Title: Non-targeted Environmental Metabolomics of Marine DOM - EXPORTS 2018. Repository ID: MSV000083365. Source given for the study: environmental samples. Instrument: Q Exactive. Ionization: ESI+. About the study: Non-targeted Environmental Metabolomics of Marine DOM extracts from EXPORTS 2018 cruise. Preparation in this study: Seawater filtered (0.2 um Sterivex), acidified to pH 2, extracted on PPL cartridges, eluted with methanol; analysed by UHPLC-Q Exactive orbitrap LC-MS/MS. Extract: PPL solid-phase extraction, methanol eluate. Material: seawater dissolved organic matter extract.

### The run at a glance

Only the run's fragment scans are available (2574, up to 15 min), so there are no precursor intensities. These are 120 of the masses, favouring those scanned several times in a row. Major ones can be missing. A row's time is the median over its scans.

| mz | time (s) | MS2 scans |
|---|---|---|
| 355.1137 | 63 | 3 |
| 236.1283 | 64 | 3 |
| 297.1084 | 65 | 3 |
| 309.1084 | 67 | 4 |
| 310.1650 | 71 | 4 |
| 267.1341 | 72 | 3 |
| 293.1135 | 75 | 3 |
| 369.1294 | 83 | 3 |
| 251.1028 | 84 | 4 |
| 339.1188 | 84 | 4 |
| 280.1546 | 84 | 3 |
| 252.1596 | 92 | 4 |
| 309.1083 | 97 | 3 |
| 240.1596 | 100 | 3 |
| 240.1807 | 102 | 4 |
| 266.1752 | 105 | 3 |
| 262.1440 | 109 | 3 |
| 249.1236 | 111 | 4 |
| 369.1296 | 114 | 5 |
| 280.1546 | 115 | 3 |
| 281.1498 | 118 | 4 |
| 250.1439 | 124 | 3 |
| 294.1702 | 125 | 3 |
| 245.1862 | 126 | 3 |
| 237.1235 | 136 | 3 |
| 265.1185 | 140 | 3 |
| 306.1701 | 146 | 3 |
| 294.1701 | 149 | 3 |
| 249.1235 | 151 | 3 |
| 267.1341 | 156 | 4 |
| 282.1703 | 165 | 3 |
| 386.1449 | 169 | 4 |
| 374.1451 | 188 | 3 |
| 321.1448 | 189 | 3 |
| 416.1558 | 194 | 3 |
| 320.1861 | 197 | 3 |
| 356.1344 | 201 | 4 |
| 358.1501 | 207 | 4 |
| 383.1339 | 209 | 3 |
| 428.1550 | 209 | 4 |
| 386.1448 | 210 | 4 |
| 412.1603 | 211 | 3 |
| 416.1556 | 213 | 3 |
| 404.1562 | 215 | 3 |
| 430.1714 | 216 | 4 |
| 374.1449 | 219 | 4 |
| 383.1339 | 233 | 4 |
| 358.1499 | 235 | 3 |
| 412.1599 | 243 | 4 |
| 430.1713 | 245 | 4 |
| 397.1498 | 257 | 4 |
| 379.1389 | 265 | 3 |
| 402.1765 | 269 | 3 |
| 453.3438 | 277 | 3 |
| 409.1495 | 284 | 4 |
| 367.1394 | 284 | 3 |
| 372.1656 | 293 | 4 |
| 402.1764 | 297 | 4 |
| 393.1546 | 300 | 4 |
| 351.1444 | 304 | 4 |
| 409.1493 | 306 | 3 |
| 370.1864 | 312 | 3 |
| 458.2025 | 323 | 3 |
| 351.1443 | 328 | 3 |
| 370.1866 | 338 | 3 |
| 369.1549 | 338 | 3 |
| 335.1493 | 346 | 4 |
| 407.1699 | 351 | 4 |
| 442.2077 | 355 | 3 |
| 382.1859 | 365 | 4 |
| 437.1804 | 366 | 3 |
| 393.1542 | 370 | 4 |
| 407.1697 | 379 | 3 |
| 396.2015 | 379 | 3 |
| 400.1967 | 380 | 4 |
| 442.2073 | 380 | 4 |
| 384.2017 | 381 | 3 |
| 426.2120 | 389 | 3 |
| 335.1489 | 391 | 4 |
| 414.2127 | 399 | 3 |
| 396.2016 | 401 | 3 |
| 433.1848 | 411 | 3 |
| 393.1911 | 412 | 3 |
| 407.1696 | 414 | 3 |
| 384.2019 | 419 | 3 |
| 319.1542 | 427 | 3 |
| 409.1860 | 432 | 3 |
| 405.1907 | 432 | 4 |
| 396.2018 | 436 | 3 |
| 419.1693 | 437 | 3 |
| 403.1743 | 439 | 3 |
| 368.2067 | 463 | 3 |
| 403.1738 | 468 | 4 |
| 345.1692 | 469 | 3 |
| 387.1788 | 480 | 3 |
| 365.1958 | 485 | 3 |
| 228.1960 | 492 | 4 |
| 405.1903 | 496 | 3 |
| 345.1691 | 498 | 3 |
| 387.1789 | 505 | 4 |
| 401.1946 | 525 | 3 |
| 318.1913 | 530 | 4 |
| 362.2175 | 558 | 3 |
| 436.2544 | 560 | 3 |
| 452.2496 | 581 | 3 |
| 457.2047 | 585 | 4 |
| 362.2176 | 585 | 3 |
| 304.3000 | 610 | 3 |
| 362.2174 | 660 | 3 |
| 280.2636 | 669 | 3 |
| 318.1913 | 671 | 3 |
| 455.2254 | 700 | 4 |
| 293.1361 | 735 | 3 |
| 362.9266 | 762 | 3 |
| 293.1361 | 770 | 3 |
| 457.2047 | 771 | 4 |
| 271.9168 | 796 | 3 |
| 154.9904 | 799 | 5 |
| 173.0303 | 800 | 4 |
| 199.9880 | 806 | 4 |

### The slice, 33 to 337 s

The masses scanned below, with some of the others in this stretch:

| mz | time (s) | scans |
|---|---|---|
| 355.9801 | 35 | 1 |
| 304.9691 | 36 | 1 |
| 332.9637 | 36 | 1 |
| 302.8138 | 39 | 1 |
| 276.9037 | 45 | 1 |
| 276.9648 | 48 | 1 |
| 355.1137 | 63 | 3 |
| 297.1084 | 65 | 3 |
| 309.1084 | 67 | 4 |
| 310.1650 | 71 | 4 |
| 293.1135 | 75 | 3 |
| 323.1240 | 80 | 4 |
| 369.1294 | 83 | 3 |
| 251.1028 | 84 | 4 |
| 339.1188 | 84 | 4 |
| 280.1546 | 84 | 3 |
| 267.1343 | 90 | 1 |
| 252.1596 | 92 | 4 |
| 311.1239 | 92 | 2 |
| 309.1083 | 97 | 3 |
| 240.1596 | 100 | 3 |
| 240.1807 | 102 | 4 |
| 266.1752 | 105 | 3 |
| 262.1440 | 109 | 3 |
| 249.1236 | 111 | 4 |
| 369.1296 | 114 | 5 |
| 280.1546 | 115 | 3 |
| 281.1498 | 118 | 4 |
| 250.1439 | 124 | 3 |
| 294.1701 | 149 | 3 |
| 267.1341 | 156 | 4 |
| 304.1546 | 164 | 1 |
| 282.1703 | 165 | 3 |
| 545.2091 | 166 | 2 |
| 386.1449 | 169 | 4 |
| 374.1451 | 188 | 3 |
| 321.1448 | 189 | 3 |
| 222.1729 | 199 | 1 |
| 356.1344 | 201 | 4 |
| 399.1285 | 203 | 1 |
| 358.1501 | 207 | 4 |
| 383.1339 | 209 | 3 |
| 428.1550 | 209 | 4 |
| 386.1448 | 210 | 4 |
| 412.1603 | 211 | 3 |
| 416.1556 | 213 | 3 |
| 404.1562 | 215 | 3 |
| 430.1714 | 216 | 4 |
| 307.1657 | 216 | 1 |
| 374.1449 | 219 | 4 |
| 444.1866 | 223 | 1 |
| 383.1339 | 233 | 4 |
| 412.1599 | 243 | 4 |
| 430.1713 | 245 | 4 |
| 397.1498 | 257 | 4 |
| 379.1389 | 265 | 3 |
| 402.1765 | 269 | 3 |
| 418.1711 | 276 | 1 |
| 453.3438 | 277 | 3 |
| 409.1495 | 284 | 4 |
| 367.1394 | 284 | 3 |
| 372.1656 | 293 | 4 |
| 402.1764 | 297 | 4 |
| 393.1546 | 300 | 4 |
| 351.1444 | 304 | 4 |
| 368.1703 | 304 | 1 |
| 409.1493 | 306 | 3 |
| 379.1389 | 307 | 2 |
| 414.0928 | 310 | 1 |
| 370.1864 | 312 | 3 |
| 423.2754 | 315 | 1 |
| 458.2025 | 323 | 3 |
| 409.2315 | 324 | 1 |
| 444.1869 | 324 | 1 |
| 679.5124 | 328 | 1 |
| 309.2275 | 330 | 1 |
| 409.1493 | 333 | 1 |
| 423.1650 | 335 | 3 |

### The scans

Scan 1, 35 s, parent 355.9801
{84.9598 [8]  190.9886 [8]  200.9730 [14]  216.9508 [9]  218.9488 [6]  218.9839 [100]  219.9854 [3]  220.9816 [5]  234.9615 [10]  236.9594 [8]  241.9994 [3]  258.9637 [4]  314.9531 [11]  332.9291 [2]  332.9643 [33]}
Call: Reads as inorganic or metal-containing ion.

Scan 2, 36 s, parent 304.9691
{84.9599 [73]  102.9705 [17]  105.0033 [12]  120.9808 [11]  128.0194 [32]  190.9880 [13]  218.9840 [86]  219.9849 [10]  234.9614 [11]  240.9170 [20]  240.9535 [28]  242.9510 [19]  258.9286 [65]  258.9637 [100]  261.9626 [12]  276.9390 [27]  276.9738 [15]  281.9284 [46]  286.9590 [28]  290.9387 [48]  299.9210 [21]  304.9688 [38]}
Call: Reads as inorganic or metal-containing ion.

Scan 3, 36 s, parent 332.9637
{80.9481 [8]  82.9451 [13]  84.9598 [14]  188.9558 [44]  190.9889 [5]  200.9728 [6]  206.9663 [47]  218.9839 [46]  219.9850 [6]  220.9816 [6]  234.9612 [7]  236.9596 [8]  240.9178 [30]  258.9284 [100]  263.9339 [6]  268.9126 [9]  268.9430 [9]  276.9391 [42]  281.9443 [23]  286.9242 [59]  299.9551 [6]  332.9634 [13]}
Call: Reads as inorganic or metal-containing ion.

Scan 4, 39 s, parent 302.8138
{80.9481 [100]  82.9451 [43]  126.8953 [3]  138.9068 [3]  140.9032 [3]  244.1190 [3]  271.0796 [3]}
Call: Reads as inorganic or metal-containing ion.

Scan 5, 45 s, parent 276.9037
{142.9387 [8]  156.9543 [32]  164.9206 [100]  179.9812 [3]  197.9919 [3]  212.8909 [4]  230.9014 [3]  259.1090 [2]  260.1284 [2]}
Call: Reads as inorganic or metal-containing ion.

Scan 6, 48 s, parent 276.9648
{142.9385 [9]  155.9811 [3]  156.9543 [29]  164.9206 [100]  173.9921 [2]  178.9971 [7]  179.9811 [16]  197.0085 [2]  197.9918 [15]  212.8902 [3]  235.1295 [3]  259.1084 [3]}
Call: Reads as inorganic or metal-containing ion.

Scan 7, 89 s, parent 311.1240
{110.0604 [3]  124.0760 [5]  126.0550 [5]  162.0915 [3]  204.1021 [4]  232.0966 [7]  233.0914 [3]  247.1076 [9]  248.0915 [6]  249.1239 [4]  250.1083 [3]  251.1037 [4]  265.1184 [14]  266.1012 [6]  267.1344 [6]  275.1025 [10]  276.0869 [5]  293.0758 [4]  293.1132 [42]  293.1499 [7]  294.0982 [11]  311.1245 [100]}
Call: Likely formula C14H18N2O6 ([M+H]+, ion C14H19N2O6+).
Fragment ions: 311.1245: C14H19N2O6+ precursor; 294.0982: C14H16NO6+ loss of NH3; 293.1132: C14H17N2O5+ loss of H2O; 276.0869: C14H14NO5+ loss of H2O + NH3; 275.1025: C14H15N2O4+ loss of 2 H2O; 267.1344: C13H19N2O4+ loss of CO2; 265.1184: C13H17N2O4+ loss of CH2O2; 251.1037: C12H15N2O4+ loss of C2H4O2; 250.1083: C13H16NO4+ loss of CH3NO2; 249.1239: C13H17N2O3+ loss of CH2O3; 248.0915: C13H14NO4+ loss of CH5NO2; 247.1076: C13H15N2O3+ loss of CH2O2 + H2O; 233.0914: C12H13N2O3+ loss of C2H6O3; 232.0966: C13H14NO3+ loss of CH5NO3; 204.1021: C12H14NO2+; 162.0915: C10H12NO+; 126.0550: C6H8NO2+; 124.0760: C7H10NO+; 110.0604: C6H8NO+

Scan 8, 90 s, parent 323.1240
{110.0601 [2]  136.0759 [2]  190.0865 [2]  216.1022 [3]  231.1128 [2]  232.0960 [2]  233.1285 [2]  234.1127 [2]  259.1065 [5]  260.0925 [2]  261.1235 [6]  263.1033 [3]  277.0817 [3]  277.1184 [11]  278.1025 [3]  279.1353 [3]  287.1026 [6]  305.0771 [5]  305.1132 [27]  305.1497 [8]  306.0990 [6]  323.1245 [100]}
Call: The ion is C15H19N2O6+.
Fragment ions: 323.1245: C15H19N2O6+ precursor; 305.1132: C15H17N2O5+ loss of H2O; 287.1026: C15H15N2O4+ loss of 2 H2O; 279.1353: C14H19N2O4+ loss of CO2; 278.1025: C14H16NO5+ loss of CH3NO; 277.1184: C14H17N2O4+ loss of CH2O2; 277.0817: C13H13N2O5+ loss of C2H6O; 263.1033: C13H15N2O4+ loss of C2H4O2; 261.1235: C14H17N2O3+ loss of CH2O3; 260.0925: C14H14NO4+ loss of CH5NO2; 234.1127: C13H16NO3+ loss of C2H3NO3; 233.1285: C13H17N2O2+ loss of C2H2O4; 232.0960: C13H14NO3+ loss of C2H5NO3; 231.1128: C13H15N2O2+ loss of C2H4O4; 216.1022: C13H14NO2+; 190.0865: C11H12NO2+; 136.0759: C8H10NO+; 110.0601: C6H8NO+

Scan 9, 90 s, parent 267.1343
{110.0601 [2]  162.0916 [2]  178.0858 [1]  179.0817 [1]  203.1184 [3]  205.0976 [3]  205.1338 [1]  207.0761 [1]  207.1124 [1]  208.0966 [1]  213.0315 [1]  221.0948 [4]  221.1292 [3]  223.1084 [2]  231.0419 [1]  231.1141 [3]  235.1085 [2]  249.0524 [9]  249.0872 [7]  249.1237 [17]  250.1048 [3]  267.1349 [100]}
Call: The ion is C13H19N2O4+. This ion alone may not settle the call.
Fragment ions: 267.1349: C13H19N2O4+ precursor; 249.1237: C13H17N2O3+ loss of H2O; 235.1085: C12H15N2O3+ loss of CH4O; 223.1084: C11H15N2O3+ loss of C2H4O; 221.1292: C12H17N2O2+ loss of CH2O2; 208.0966: C11H14NO3+ loss of C2H5NO; 207.1124: C11H15N2O2+ loss of C2H4O2; 207.0761: C10H11N2O3+ loss of C3H8O; 205.1338: C12H17N2O+ loss of CH2O3; 205.0976: C11H13N2O2+ loss of C2H6O2; 203.1184: C12H15N2O+ loss of CH2O2 + H2O; 179.0817: C9H11N2O2+ loss of C4H8O2; 178.0858: C10H12NO2+ loss of C3H7NO2; 162.0916: C10H12NO+; 110.0601: C6H8NO+

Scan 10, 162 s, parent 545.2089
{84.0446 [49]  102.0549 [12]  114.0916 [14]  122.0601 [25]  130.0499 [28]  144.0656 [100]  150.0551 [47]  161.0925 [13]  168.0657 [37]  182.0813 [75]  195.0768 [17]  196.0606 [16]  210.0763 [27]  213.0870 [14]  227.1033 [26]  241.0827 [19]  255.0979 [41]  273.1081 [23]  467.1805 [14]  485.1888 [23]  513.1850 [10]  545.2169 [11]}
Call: Best ion formula, uncertain: C22H33N4O12+.
Fragment ions: 513.1850: C21H29N4O11+ loss of CH4O; 485.1888: C20H29N4O10+ loss of C2H4O2; 273.1081: C11H17N2O6+; 255.0979: C11H15N2O5+; 241.0827: C10H13N2O5+; 227.1033: C10H15N2O4+; 213.0870: C9H13N2O4+; 210.0763: C10H12NO4+; 196.0606: C9H10NO4+; 195.0768: C9H11N2O3+; 182.0813: C9H12NO3+; 168.0657: C8H10NO3+; 161.0925: C6H13N2O3+; 150.0551: C8H8NO2+; 144.0656: C6H10NO3+; 130.0499: C5H8NO3+; 122.0601: C7H8NO+; 114.0916: C6H12NO+; 102.0549: C4H8NO2+; 84.0446: C4H6NO+

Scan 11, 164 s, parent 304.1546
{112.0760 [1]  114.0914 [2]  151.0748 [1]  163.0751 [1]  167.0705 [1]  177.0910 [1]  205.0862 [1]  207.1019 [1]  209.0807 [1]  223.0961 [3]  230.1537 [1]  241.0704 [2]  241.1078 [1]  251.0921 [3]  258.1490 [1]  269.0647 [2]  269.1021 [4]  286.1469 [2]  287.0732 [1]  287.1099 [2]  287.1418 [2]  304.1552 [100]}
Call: Best ion formula, uncertain: C17H22NO4+.
Candidates for C17H21NO4 [M+H]+, with the chance of each: 0.20 Hydromorphinol, CN1CCC23c4c5ccc(O)c4OC2C(O)CCC3(O)C1C5; 0.80 other
Fragment ions: 304.1552: C17H22NO4+ precursor; 258.1490: C16H20NO2+ loss of CH2O2; 230.1537: C15H20NO+ loss of C2H2O3; 223.0961: C12H15O4+ loss of C5H7N; 209.0807: C11H13O4+ loss of C6H9N; 207.1019: C12H15O3+ loss of C5H7NO; 205.0862: C12H13O3+ loss of C5H9NO; 177.0910: C11H13O2+; 167.0705: C9H11O3+; 163.0751: C10H11O2+; 151.0748: C9H11O2+; 114.0914: C6H12NO+; 112.0760: C6H10NO+

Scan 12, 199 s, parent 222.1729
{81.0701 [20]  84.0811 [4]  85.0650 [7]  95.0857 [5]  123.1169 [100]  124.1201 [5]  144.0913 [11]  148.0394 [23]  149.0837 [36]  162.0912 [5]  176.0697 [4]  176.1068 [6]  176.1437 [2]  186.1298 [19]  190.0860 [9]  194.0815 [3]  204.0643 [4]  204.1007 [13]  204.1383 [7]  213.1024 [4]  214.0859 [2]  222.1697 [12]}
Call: No formula scored well. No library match.

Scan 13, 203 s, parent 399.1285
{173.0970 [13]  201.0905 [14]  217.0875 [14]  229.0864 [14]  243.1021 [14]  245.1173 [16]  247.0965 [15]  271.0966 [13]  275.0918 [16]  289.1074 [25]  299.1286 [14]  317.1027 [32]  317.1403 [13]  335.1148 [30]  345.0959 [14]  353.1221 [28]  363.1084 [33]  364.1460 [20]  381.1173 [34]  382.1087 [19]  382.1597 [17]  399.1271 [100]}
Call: Reads as calcium adduct ion (CaC15H28O8Na+).

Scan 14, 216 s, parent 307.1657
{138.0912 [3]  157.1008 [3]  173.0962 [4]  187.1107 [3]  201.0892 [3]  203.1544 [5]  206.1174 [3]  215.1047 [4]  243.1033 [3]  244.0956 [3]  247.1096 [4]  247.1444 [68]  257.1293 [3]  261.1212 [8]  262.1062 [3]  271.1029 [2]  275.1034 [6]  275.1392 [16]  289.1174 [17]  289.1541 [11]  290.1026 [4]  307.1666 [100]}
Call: Best ion formula, uncertain: C16H23N2O4+.
Fragment ions: 307.1666: C16H23N2O4+ precursor; 289.1541: C16H21N2O3+ loss of H2O; 275.1392: C15H19N2O3+ loss of CH4O; 257.1293: C15H17N2O2+; 247.1444: C14H19N2O2+ loss of C2H4O2; 206.1174: C12H16NO2+; 203.1544: C13H19N2+; 173.0962: C12H13O+; 157.1008: C12H13+; 138.0912: C8H12NO+

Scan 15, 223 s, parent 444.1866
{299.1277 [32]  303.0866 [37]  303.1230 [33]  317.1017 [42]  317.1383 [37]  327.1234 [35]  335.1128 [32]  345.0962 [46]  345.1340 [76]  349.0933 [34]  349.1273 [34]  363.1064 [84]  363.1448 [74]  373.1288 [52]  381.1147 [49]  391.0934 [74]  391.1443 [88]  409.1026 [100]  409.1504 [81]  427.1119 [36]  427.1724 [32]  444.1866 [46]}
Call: Likely formula C20H26O10 ([M+NH4]+, ion C20H30NO10+).
Fragment ions: 444.1866: C20H30NO10+ precursor; 409.1504: C20H25O9+ loss of H2O + NH3; 373.1288: C20H21O7+; 363.1448: C19H23O7+; 363.1064: C18H19O8+; 349.1273: C18H21O7+; 349.0933: C17H17O8+; 345.1340: C19H21O6+; 345.0962: C18H17O7+; 335.1128: C17H19O7+; 327.1234: C19H19O5+; 317.1383: C18H21O5+; 317.1017: C17H17O6+; 303.1230: C17H19O5+; 299.1277: C18H19O4+

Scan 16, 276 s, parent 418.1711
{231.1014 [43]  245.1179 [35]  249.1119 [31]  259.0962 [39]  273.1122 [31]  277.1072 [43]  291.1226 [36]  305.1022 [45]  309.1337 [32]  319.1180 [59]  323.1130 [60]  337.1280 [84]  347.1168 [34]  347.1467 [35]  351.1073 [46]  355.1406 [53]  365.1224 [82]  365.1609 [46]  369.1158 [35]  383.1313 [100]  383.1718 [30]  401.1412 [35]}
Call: Likely formula C18H24O10 ([M+NH4]+, ion C18H28NO10+).
Fragment ions: 365.1224: C18H21O8+ loss of 2 H2O + NH3; 355.1406: C17H23O8+ loss of CH5NO2; 351.1073: C17H19O8+; 337.1280: C17H21O7+; 323.1130: C16H19O7+; 319.1180: C17H19O6+; 309.1337: C16H21O6+; 305.1022: C16H17O6+; 291.1226: C16H19O5+; 277.1072: C15H17O5+; 273.1122: C16H17O4+; 259.0962: C15H15O4+; 249.1119: C14H17O4+; 245.1179: C15H17O3+

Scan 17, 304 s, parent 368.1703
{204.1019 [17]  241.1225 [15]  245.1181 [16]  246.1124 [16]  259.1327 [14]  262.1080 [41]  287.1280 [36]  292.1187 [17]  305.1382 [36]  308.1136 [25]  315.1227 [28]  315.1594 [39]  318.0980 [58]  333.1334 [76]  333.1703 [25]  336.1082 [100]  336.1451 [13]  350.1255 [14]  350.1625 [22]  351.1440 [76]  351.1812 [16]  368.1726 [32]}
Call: The ion is C18H26NO7+.
Fragment ions: 368.1726: C18H26NO7+ precursor; 351.1440: C18H23O7+ loss of NH3; 336.1451: C17H22NO6+ loss of CH4O; 333.1334: C18H21O6+ loss of H2O + NH3; 315.1227: C18H19O5+ loss of 2 H2O + NH3; 308.1136: C15H18NO6+ loss of C3H8O; 305.1382: C17H21O5+ loss of CH5NO2; 292.1187: C15H18NO5+ loss of C3H8O2; 287.1280: C17H19O4+; 262.1080: C14H16NO4+; 259.1327: C16H19O3+; 246.1124: C14H16NO3+; 245.1181: C15H17O3+; 241.1225: C16H17O2+; 204.1019: C12H14NO2+

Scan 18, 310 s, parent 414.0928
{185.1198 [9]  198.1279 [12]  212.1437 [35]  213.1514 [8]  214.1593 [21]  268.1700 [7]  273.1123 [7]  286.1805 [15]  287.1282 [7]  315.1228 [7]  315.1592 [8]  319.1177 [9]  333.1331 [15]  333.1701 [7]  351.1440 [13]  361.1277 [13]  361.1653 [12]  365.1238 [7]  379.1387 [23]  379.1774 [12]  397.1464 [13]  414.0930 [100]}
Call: No formula scored well. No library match.

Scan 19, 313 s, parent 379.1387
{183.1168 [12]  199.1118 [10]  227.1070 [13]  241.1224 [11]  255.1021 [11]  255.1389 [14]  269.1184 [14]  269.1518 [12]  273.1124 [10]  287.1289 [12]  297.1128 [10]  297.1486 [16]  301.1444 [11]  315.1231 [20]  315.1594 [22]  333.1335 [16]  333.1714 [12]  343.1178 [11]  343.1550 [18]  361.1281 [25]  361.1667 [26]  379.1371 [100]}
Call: The ion is C19H23O8+.
Fragment ions: 379.1371: C19H23O8+ precursor; 361.1281: C19H21O7+ loss of H2O; 343.1178: C19H19O6+ loss of 2 H2O; 333.1335: C18H21O6+ loss of CH2O2; 315.1231: C18H19O5+ loss of CH2O2 + H2O; 301.1444: C18H21O4+ loss of CH2O4; 297.1128: C18H17O4+; 287.1289: C17H19O4+ loss of C2H4O4; 273.1124: C16H17O4+; 269.1184: C17H17O3+; 255.1389: C17H19O2+; 255.1021: C16H15O3+; 241.1224: C16H17O2+; 227.1070: C15H15O2+; 199.1118: C14H15O+; 183.1168: C14H15+

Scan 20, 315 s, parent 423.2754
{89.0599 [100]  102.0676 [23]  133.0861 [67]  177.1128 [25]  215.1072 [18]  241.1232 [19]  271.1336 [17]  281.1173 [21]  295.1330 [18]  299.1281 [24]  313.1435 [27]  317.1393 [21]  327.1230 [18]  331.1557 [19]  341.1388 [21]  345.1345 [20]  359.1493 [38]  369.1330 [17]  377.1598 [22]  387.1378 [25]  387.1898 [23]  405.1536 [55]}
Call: Fragments with one fitting formula: 133.0861 C6H13O3+, 89.0599 C4H9O2+. Possible markers: 133.0861 (polyethylene glycol unit), 89.0599 (polyethylene glycol unit). No formula scored well. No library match.

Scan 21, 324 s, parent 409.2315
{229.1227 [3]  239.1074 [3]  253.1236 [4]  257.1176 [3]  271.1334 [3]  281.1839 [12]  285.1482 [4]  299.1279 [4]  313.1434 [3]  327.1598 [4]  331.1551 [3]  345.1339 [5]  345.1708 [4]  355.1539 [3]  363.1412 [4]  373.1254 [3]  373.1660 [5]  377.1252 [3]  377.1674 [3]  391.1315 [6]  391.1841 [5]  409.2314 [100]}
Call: The ion is C19H34N2NaO6+. This ion alone may not settle the call.

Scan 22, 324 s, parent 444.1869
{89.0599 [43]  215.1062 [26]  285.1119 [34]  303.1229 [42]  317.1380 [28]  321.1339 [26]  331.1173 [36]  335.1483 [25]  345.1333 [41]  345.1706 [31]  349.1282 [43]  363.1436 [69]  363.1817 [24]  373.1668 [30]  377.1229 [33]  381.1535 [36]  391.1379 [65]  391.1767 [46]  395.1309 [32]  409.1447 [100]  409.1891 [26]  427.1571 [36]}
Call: Likely formula C20H26O10 ([M+NH4]+, ion C20H30NO10+).
Fragment ions: 391.1379: C20H23O8+ loss of 2 H2O + NH3; 381.1535: C19H25O8+ loss of CH5NO2; 377.1229: C19H21O8+; 363.1436: C19H23O7+; 349.1282: C18H21O7+; 345.1333: C19H21O6+; 335.1483: C18H23O6+; 331.1173: C18H19O6+; 321.1339: C17H21O6+; 317.1380: C18H21O5+; 303.1229: C17H19O5+; 285.1119: C17H17O4+; 215.1062: C14H15O2+; 89.0599: C4H9O2+

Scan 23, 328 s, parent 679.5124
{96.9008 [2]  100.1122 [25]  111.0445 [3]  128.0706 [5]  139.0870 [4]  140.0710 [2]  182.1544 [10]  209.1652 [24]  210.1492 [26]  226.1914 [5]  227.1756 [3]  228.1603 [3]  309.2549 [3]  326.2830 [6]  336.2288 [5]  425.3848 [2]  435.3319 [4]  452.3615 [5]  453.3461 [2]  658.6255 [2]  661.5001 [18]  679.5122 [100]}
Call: Tentatively O=C1CCCCC(=O)NCCCCCCNC(=O)CCCCC(=O)NCCCCCCNC(=O)CCCCC(=O)NCCCCCCN1 or a related isomer (C36H66N6O6, [M+H]+). Class: Lactams.
Candidates for C36H66N6O6 [M+H]+, with the chance of each: 0.35 O=C1CCCCC(=O)NCCCCCCNC(=O)CCCCC(=O)NCCCCCCNC(=O)CCCCC(=O)NCCCCCCN1; 0.65 other
Fragment ions: 679.5122: C36H67N6O6+ precursor; 661.5001: C36H65N6O5+ loss of H2O; 435.3319: C24H43N4O3+; 425.3848: C24H49N4O2+; 336.2288: C18H30N3O3+; 326.2830: C23H36N+; 309.2549: C18H33N2O2+; 228.1603: C12H22NO3+; 227.1756: C12H23N2O2+; 226.1914: C12H24N3O+; 210.1492: C12H20NO2+; 209.1652: C12H21N2O+; 182.1544: C11H20NO+; 140.0710: C7H10NO2+; 139.0870: C7H11N2O+; 128.0706: C6H10NO2+; 111.0445: C6H7O2+; 100.1122: C6H14N+

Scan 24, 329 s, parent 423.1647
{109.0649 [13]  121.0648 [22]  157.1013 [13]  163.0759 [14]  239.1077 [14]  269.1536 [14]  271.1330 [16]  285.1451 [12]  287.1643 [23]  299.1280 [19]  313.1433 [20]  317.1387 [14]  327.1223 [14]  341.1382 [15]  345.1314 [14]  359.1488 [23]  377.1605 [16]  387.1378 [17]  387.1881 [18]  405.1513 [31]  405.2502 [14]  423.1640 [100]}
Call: Likely formula C21H26O9 ([M+H]+, ion C21H27O9+). This scan alone may not settle the call.
Fragment ions: 423.1640: C21H27O9+ precursor; 377.1605: C20H25O7+ loss of CH2O2; 359.1488: C20H23O6+ loss of CH2O2 + H2O; 341.1382: C20H21O5+; 327.1223: C19H19O5+; 317.1387: C18H21O5+; 313.1433: C19H21O4+; 299.1280: C18H19O4+; 287.1643: C18H23O3+; 271.1330: C17H19O3+; 269.1536: C18H21O2+; 239.1077: C16H15O2+; 163.0759: C10H11O2+; 157.1013: C12H13+; 121.0648: C8H9O+; 109.0649: C7H9O+

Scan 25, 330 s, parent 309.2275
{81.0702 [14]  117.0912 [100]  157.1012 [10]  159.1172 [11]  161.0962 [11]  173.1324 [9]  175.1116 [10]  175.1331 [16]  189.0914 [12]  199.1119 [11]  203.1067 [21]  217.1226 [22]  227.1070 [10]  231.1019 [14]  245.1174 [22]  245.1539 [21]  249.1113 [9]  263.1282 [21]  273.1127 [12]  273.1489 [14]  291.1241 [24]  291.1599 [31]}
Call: Likely formula C15H32O6 ([M+H]+, ion C15H33O6+).

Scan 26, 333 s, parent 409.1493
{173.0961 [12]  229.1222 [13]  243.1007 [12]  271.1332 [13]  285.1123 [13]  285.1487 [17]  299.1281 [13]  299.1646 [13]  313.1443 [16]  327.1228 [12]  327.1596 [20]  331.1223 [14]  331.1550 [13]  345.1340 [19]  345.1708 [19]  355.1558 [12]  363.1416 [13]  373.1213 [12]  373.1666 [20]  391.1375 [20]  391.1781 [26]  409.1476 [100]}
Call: Likely formula C20H24O9 ([M+H]+, ion C20H25O9+).
Fragment ions: 409.1476: C20H25O9+ precursor; 391.1375: C20H23O8+ loss of H2O; 345.1340: C19H21O6+ loss of CH2O2 + H2O; 331.1550: C19H23O5+ loss of CH2O4; 327.1228: C19H19O5+; 313.1443: C19H21O4+ loss of CH4O5; 299.1281: C18H19O4+; 285.1487: C18H21O3+; 285.1123: C17H17O4+; 271.1332: C17H19O3+; 243.1007: C15H15O3+; 229.1222: C15H17O2+; 173.0961: C12H13O+

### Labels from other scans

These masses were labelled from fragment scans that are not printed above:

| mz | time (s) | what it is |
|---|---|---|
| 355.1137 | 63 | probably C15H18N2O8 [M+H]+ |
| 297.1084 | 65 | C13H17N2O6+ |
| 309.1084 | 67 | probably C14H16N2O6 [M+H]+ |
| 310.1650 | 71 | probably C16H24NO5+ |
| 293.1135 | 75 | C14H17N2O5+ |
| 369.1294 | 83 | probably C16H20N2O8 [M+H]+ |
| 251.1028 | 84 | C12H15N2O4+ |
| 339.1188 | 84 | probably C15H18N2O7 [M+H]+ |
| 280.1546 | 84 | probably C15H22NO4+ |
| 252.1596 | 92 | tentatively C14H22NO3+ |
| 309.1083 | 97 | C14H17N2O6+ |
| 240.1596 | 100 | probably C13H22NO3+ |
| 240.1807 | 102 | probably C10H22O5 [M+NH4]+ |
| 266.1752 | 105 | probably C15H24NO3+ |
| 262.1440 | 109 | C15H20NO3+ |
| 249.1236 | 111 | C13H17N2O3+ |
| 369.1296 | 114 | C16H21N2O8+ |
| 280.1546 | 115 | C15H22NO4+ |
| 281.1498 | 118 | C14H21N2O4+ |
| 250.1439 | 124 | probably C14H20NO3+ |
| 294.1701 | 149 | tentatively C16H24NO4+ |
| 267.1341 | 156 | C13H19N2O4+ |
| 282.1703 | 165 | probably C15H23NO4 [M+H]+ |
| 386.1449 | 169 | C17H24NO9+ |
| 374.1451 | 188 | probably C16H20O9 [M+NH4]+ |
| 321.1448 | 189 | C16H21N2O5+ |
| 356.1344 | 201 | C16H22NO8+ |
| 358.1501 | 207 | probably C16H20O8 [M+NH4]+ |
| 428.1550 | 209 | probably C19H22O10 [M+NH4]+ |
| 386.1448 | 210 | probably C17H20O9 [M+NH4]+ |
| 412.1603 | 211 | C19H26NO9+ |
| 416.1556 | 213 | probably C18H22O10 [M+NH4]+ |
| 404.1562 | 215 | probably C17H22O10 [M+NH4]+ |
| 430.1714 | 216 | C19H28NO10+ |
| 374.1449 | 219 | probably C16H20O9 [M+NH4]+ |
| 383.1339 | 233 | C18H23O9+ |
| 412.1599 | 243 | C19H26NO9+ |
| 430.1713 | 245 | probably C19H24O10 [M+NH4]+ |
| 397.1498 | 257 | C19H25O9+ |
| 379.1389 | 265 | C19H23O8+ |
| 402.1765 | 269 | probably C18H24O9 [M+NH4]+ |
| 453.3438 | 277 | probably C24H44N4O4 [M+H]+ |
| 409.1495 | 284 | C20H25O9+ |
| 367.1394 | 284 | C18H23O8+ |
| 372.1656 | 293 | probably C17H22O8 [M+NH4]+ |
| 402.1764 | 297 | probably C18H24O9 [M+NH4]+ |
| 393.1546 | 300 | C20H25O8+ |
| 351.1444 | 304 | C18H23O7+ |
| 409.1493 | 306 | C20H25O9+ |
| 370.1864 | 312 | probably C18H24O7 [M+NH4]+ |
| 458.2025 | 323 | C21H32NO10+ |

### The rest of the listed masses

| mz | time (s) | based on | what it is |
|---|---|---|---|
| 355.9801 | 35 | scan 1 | probably an inorganic or metal-containing ion |
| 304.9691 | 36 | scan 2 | probably an inorganic or metal-containing ion |
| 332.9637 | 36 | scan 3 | probably an inorganic or metal-containing ion |
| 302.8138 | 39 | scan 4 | probably an inorganic or metal-containing ion |
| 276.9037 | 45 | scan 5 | probably an inorganic or metal-containing ion |
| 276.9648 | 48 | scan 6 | probably an inorganic or metal-containing ion |
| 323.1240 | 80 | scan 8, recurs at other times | C15H19N2O6+ (perhaps background, or a peak's tail) |
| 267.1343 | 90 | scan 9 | probably C13H19N2O4+ |
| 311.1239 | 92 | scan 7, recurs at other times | probably C14H18N2O6 [M+H]+ (perhaps background, or a peak's tail) |
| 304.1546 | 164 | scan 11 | tentatively C17H22NO4+ |
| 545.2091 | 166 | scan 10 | tentatively C22H33N4O12+ |
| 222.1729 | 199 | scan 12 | unassigned |
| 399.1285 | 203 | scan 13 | probably a calcium adduct ion |
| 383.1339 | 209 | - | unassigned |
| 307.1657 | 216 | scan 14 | tentatively C16H23N2O4+ |
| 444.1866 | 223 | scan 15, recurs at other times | probably C20H26O10 [M+NH4]+ (perhaps background, or a peak's tail) |
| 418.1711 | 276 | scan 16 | probably C18H24O10 [M+NH4]+ |
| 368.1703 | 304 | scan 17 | C18H26NO7+ |
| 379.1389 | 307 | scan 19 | C19H23O8+ |
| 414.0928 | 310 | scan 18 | unassigned |
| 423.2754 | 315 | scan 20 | unassigned |
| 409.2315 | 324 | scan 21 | probably C19H34N2NaO6+ |
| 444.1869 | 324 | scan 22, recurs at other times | probably C20H26O10 [M+NH4]+ (perhaps background, or a peak's tail) |
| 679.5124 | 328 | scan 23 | tentatively O=C1CCCCC(=O)NCCCCCCNC(=O)CCCCC(=O)NCCCCCCNC(=O)CCCCC(=O)NCCCCCCN1 or an isomer, C36H66N6O6 [M+H]+, usually a lab contaminant |
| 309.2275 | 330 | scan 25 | probably C15H32O6 [M+H]+ |
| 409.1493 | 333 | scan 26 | probably C20H24O9 [M+H]+ |
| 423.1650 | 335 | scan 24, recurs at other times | probably C21H26O9 [M+H]+ (perhaps background, or a peak's tail) |